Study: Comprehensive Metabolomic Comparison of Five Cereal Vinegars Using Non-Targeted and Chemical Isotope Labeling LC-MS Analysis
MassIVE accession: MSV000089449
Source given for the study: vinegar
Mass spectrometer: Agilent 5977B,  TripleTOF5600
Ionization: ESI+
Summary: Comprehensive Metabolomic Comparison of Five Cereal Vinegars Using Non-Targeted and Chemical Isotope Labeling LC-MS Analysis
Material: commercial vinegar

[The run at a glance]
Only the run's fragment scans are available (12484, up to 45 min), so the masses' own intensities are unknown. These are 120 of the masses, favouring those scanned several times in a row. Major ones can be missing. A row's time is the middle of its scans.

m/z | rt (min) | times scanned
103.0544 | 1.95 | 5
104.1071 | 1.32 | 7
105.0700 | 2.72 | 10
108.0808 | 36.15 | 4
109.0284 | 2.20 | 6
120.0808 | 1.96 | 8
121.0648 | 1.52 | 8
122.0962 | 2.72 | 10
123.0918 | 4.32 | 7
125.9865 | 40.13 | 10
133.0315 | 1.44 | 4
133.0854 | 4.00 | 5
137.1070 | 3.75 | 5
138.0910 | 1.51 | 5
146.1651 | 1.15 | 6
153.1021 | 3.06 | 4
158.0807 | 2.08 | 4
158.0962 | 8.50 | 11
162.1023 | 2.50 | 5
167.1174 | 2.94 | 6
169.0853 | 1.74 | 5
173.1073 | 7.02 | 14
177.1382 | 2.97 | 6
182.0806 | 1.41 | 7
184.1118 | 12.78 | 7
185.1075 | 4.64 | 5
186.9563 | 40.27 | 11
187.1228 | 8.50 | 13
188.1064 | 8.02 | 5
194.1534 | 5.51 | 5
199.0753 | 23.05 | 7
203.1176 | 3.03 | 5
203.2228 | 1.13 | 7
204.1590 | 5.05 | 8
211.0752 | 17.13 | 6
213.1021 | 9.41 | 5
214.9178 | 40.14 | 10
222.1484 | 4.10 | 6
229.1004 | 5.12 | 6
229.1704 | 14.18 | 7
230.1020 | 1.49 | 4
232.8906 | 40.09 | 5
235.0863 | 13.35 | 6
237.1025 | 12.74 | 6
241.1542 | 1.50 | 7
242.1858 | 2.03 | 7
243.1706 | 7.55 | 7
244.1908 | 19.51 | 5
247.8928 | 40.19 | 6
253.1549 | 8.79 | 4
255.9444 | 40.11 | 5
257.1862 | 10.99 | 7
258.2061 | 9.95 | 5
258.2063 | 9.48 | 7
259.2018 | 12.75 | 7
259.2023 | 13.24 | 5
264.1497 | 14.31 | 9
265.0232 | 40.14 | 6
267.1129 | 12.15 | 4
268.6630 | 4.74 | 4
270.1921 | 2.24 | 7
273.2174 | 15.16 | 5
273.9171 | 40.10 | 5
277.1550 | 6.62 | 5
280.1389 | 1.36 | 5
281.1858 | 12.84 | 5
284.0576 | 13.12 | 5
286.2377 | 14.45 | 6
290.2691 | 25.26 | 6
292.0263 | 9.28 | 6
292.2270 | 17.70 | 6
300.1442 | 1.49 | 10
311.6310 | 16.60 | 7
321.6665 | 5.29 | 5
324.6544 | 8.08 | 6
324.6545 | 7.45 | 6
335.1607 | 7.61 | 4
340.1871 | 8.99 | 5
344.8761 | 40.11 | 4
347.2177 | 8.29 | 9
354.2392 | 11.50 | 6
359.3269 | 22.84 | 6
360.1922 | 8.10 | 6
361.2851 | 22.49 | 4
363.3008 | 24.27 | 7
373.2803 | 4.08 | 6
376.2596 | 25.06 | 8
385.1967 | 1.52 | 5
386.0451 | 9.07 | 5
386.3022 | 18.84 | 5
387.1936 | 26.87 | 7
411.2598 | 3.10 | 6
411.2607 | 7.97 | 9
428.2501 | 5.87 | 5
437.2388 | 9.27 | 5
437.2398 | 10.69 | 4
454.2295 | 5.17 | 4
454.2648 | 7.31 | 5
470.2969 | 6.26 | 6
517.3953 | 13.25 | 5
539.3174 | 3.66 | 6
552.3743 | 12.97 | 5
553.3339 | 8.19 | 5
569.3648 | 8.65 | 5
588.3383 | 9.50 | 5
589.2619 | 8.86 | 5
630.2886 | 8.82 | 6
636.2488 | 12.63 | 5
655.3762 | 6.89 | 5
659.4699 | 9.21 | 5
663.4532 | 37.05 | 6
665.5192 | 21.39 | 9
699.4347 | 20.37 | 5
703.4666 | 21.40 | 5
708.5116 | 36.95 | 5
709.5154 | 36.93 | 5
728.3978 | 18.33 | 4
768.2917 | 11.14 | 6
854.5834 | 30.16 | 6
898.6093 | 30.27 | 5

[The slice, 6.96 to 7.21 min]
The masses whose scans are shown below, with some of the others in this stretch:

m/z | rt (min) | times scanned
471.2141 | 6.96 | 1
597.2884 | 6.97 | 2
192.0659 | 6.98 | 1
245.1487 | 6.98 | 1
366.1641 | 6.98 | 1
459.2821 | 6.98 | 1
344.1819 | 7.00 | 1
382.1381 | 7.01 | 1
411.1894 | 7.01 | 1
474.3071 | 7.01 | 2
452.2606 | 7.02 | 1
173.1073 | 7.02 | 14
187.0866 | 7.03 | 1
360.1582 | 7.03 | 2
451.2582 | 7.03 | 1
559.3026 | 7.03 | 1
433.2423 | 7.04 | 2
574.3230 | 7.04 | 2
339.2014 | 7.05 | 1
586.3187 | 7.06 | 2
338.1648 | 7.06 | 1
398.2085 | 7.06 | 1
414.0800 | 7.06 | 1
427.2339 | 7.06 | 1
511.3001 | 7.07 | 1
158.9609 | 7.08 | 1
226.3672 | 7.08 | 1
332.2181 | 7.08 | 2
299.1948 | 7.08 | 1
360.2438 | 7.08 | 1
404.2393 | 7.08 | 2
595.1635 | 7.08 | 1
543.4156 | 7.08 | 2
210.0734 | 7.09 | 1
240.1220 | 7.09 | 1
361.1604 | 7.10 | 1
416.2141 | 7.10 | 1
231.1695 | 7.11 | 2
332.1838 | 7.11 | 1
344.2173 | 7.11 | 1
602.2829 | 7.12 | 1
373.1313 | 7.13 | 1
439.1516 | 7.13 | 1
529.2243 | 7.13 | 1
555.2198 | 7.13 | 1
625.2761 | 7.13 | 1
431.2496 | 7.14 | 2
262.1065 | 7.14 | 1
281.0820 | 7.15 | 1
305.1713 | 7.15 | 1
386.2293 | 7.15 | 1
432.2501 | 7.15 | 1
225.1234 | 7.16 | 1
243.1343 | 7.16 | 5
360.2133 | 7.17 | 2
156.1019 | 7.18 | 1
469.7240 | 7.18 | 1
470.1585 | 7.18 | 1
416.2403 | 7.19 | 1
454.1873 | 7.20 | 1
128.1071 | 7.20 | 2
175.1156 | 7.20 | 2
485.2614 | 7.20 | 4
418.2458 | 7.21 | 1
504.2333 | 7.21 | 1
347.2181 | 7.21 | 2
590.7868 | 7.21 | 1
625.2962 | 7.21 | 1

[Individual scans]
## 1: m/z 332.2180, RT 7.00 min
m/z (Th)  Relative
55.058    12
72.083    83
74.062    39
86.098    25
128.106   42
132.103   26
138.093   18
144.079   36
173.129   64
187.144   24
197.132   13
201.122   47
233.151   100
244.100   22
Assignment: Ion C15H30N3O5+, likely [M+H]+ of C15H29N3O5; structure open. This scan alone may not settle the call. Estimated probability 0.79.
Structure candidates for C15H29N3O5 [M+H]+, most likely first: Val-Thr-Leu, CC(C)CC(NC(=O)C(NC(=O)C(N)C(C)C)C(C)O)C(=O)O, p=0.09 | Val-Thr-Ile, CCC(C)C(NC(=O)C(NC(=O)C(N)C(C)C)C(C)O)C(=O)O, p=0.04 | not listed, p=0.87
Annotated peaks: 128.106: C7H14NO+ | 138.093: C8H12NO+ | 173.129: C8H17N2O2+ | 187.144: C9H19N2O2+ | 201.122: C9H17N2O3+ | 233.151: C10H21N2O4+ (C5H9NO lost)

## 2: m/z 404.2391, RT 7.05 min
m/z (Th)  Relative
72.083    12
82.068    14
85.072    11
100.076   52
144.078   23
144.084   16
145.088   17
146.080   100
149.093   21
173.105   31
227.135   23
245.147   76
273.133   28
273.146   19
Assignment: Low-mass fragments fit 146.080 C6H12NO3+.

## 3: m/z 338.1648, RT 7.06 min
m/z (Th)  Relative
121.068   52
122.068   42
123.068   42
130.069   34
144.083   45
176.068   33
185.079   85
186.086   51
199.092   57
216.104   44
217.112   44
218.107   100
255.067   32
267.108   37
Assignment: Unassigned.

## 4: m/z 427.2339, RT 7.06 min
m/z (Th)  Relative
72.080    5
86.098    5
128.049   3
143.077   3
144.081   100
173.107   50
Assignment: Low-mass fragments fit 144.081 C10H10N+. Candidate ion formulas, none certain: C23H31N4O4+, score 0.41.

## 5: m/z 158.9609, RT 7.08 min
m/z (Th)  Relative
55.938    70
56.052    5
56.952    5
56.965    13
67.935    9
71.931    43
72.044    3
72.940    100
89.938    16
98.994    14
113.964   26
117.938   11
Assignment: Likely inorganic or metal-containing ion. Estimated probability 0.80.

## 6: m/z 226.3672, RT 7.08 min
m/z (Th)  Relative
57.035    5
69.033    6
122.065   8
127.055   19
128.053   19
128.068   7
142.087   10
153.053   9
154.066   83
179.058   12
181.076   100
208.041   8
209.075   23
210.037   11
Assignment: Unknown.

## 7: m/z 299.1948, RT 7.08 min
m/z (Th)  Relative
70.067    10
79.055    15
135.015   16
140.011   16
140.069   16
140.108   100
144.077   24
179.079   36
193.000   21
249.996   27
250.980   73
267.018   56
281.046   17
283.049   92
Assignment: Low-mass fragments fit 79.055 C6H7+.

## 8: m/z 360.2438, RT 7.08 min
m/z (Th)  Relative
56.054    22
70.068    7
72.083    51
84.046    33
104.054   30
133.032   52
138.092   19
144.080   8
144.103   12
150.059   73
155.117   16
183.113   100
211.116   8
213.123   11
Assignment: Low-mass fragments fit 144.080 C10H10N+.

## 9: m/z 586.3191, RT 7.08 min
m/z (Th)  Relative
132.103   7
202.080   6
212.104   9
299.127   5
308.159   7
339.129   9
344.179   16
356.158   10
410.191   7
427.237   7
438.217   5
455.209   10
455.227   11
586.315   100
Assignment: Low-mass fragments fit 132.103 C6H14NO2+.

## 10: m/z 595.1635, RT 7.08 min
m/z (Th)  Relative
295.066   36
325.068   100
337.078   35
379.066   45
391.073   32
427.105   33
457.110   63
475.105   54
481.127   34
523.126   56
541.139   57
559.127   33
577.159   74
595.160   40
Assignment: The ion is C27H31O15+. Estimated probability 1.00.
Annotated peaks: 295.066: C10H15O10+ | 337.078: C12H17O11+ | 379.066: C17H15O10+ | 391.073: C11H19O15+ | 427.105: C22H19O9+ | 457.110: C23H21O10+ | 523.126: C27H23O11+ | 577.159: C27H29O14+ (H2O lost) | 595.160: C27H31O15+ (precursor)

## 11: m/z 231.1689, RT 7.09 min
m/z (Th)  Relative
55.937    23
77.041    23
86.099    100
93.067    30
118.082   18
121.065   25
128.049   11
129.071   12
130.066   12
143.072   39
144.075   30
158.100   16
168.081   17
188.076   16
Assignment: Unknown.

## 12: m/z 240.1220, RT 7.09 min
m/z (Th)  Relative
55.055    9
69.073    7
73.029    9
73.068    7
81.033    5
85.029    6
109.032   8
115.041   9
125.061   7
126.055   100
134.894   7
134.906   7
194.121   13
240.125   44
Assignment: Ion formula probably C12H18NO4+. Estimated probability 0.83.
Annotated peaks: 55.055: C4H7+ | 73.029: C3H5O2+ | 81.033: C5H5O+ | 85.029: C4H5O2+ | 125.061: C7H9O2+ | 126.055: C6H8NO2+ | 240.125: C12H18NO4+ (precursor)

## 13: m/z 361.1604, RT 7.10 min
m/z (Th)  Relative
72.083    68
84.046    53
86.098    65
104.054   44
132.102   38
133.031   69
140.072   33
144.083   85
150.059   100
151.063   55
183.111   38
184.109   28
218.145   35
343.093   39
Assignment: Low-mass fragments fit 140.072 C7H10NO2+, 84.046 C4H6NO+. Commonly read as 84.046 (glutamate or glutamine fragment), though other structures fit.

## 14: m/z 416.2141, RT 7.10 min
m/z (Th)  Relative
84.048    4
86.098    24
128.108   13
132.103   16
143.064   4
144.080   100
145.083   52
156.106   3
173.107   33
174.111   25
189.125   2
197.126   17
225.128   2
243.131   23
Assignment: Low-mass fragments fit 173.107 C11H13N2+, 132.103 C6H14NO2+, 128.108 C7H14NO+, 86.098 C5H12N+. Commonly read as 86.098 (leucine or isoleucine immonium), though other structures fit.

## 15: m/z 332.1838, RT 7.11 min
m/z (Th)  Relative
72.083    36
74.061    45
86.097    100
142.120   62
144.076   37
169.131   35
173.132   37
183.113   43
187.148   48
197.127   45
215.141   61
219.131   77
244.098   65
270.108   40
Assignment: Low-mass fragments fit 144.076 C5H10N3O2+, 86.097 C5H12N+, 74.061 C3H8NO+. Commonly read as 86.097 (leucine or isoleucine immonium), though other structures fit.

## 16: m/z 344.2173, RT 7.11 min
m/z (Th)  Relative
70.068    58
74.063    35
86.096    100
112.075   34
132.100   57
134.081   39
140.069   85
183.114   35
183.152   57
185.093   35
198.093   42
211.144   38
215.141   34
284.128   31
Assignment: Ion C16H30N3O5+, likely [M+H]+ of C16H29N3O5; structure open. Estimated probability 0.84.
Annotated peaks: 86.096: C5H12N+ | 112.075: C6H10NO+ | 134.081: C5H12NO3+ | 183.114: C9H15N2O2+ | 185.093: C8H13N2O3+ | 198.093: C13H12NO+ | 211.144: C11H19N2O2+ | 215.141: C13H17N3+•

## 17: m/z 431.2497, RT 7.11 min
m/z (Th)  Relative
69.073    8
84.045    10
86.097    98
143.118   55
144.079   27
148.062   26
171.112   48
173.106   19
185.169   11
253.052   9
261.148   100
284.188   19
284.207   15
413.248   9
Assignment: Ion C19H35N4O7+, likely [M+H]+ of C19H34N4O7; structure open. Estimated probability 0.94.
Structure candidates for C19H34N4O7 [M+H]+, most likely first: CCC(C)C(NC(=O)CN)C(=O)NC(C(=O)NC(CCC(=O)O)C(=O)O)C(C)CC (in silico), p=0.08 | CCC(C)C(NC(=O)CN)C(=O)NC(CC(C)C)C(=O)NC(CCC(=O)O)C(=O)O (in silico), p=0.04 | CC(C)CC(N)C(=O)NCC(=O)NC(CC(C)C)C(=O)NC(CCC(=O)O)C(=O)O, p=0.04 | not listed, p=0.84
Annotated peaks: 84.045: C4H6NO+ | 86.097: C5H12N+ | 143.118: C7H15N2O+ | 148.062: C8H8N2O+• | 171.112: C8H15N2O2+ | 261.148: C16H21O3+ | 284.188: C15H26NO4+

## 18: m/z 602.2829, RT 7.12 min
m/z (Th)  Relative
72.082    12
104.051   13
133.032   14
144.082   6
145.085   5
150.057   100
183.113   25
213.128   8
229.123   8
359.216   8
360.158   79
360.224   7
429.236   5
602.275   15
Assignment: Low-mass fragments fit 144.082 C10H10N+, 72.082 C4H10N+.

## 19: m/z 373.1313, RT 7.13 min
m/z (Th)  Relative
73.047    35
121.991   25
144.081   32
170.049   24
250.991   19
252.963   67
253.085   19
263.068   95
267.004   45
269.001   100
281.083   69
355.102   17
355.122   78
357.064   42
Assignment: Neutral losses: H2O to 355.122. Low-mass fragments fit 144.081 C10H10N+.

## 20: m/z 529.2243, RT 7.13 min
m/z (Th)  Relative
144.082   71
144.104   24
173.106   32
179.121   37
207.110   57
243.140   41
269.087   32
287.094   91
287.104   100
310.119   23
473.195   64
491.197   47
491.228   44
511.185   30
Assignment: Low-mass fragments fit 144.082 C10H10N+.

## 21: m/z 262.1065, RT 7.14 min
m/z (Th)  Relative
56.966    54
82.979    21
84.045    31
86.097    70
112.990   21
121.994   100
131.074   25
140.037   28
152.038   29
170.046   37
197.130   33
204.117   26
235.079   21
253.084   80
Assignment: Ion formula probably C12H17NNaO4+. This ion alone may not settle the call. Much of the strong signal is not assigned to this ion.

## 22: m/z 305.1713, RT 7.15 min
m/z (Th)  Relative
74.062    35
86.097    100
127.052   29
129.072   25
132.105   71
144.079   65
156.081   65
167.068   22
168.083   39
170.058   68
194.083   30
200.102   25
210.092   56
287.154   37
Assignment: Low-mass fragments fit 156.081 C11H10N+, 86.097 C5H12N+. Commonly read as 86.097 (leucine or isoleucine immonium), though other structures fit.

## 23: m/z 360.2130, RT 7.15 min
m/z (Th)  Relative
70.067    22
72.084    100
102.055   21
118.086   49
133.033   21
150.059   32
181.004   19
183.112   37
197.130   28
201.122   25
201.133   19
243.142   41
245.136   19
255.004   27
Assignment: Ion formula probably C16H30N3O6+.

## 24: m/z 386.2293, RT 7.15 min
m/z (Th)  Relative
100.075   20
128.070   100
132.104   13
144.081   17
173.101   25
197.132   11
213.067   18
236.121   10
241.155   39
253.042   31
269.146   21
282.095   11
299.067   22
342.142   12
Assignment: Low-mass fragments fit 144.081 C10H10N+.

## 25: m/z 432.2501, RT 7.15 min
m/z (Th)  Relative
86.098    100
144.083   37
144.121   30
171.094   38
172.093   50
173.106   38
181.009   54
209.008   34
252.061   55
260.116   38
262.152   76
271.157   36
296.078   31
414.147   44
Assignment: Ion formula probably C19H35N4O7+. What was isolated is the M+1 isotope of that ion.

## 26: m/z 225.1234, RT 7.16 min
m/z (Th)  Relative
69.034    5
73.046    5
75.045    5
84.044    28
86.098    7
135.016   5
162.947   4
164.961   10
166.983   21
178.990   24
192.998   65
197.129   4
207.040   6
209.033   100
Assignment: The ion is C11H17N2O3+. This ion alone may not settle the call. Much of the strong signal is not assigned to this ion.

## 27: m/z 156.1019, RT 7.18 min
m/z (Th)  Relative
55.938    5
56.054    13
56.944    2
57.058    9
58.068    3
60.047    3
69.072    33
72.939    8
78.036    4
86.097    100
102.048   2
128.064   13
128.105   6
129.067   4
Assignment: The ion is C8H14NO2+. This ion alone may not settle the call. Estimated probability 0.98.
Annotated peaks: 86.097: C5H12N+ (C3H2O2 lost)

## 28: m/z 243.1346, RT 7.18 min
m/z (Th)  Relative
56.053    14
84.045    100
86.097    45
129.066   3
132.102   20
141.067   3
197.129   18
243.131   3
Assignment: Level 3: related to the [M+H]+ ion of Pyroglutamylvaline, CC(C)C(NC(=O)C1CCC(=O)N1)C(=O)O, with +CH2 (+14.0157 Da). (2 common, 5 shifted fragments) Ion C11H19N2O4+, neutral C11H18N2O4. Probably one more CH2 (methylated form or homolog); the site is not known. The link is tentative.
Annotated peaks: 84.045: C4H6NO+ | 86.097: C5H12N+ | 129.066: C5H9N2O2+ | 132.102: C6H14NO2+ | 197.129: C10H17N2O2+ (CH2O2 lost) | 243.131: C11H19N2O4+ (precursor)

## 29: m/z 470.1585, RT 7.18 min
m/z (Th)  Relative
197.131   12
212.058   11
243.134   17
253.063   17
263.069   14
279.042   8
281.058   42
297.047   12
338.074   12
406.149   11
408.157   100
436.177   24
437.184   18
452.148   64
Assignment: Neutral losses: H2O to 452.148. Candidate ion formulas, none certain: C20H28N3O8S+, score 0.29.

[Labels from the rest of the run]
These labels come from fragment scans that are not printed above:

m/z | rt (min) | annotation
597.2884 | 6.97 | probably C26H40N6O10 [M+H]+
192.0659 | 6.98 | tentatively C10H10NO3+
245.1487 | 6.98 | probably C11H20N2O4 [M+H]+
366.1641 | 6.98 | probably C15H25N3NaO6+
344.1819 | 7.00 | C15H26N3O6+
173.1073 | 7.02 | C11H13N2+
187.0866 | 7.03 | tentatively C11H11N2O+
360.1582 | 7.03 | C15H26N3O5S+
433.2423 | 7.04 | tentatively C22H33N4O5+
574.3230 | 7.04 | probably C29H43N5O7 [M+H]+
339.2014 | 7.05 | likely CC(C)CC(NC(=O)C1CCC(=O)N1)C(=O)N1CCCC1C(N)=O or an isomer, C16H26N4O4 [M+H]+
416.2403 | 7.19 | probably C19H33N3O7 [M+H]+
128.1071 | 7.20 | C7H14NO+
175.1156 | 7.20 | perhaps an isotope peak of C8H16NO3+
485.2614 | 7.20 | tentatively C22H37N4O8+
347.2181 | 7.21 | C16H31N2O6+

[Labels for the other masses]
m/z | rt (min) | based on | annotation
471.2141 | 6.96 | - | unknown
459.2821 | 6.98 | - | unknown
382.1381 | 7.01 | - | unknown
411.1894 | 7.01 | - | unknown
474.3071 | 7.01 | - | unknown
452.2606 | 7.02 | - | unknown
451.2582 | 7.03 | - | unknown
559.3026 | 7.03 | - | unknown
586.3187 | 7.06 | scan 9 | unknown
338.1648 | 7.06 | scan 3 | unknown
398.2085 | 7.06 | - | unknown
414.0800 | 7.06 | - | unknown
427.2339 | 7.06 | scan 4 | unknown
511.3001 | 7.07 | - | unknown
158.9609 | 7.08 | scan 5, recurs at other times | probably an inorganic or metal-containing ion (perhaps background, or a peak's tail)
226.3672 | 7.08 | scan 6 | unknown
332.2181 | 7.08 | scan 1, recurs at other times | probably C15H29N3O5 [M+H]+ (perhaps background, or a peak's tail)
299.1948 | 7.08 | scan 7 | unknown
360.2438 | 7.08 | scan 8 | unknown
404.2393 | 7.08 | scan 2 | unknown
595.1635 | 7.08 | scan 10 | C27H31O15+
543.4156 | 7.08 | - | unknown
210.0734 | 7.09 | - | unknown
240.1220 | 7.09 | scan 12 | tentatively C12H18NO4+
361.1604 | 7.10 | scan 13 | unknown
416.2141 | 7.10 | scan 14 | unknown
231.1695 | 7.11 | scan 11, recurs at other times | unknown (perhaps background, or a peak's tail)
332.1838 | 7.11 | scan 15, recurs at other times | unknown (perhaps background, or a peak's tail)
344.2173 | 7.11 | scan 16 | probably C16H29N3O5 [M+H]+
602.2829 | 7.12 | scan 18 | unknown
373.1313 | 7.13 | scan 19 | unknown
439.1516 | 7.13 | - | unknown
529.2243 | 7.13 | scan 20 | unknown
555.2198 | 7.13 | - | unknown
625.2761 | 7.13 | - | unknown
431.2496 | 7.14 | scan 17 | probably C19H34N4O7 [M+H]+
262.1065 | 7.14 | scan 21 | tentatively C12H17NNaO4+ (the spectrum may be mixed)
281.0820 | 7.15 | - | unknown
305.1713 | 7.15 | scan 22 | unknown
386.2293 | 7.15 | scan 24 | unknown
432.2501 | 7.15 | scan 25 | perhaps an isotope peak of C19H35N4O7+
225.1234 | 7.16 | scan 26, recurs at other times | probably C11H17N2O3+ (the spectrum may be mixed) (perhaps background, or a peak's tail)
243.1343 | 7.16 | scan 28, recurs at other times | probably C11H18N2O4 [M+H]+ (perhaps background, or a peak's tail)
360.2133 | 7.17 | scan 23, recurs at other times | tentatively C16H30N3O6+ (perhaps background, or a peak's tail)
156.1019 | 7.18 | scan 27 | probably C8H14NO2+
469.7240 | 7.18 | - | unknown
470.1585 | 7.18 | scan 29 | unknown
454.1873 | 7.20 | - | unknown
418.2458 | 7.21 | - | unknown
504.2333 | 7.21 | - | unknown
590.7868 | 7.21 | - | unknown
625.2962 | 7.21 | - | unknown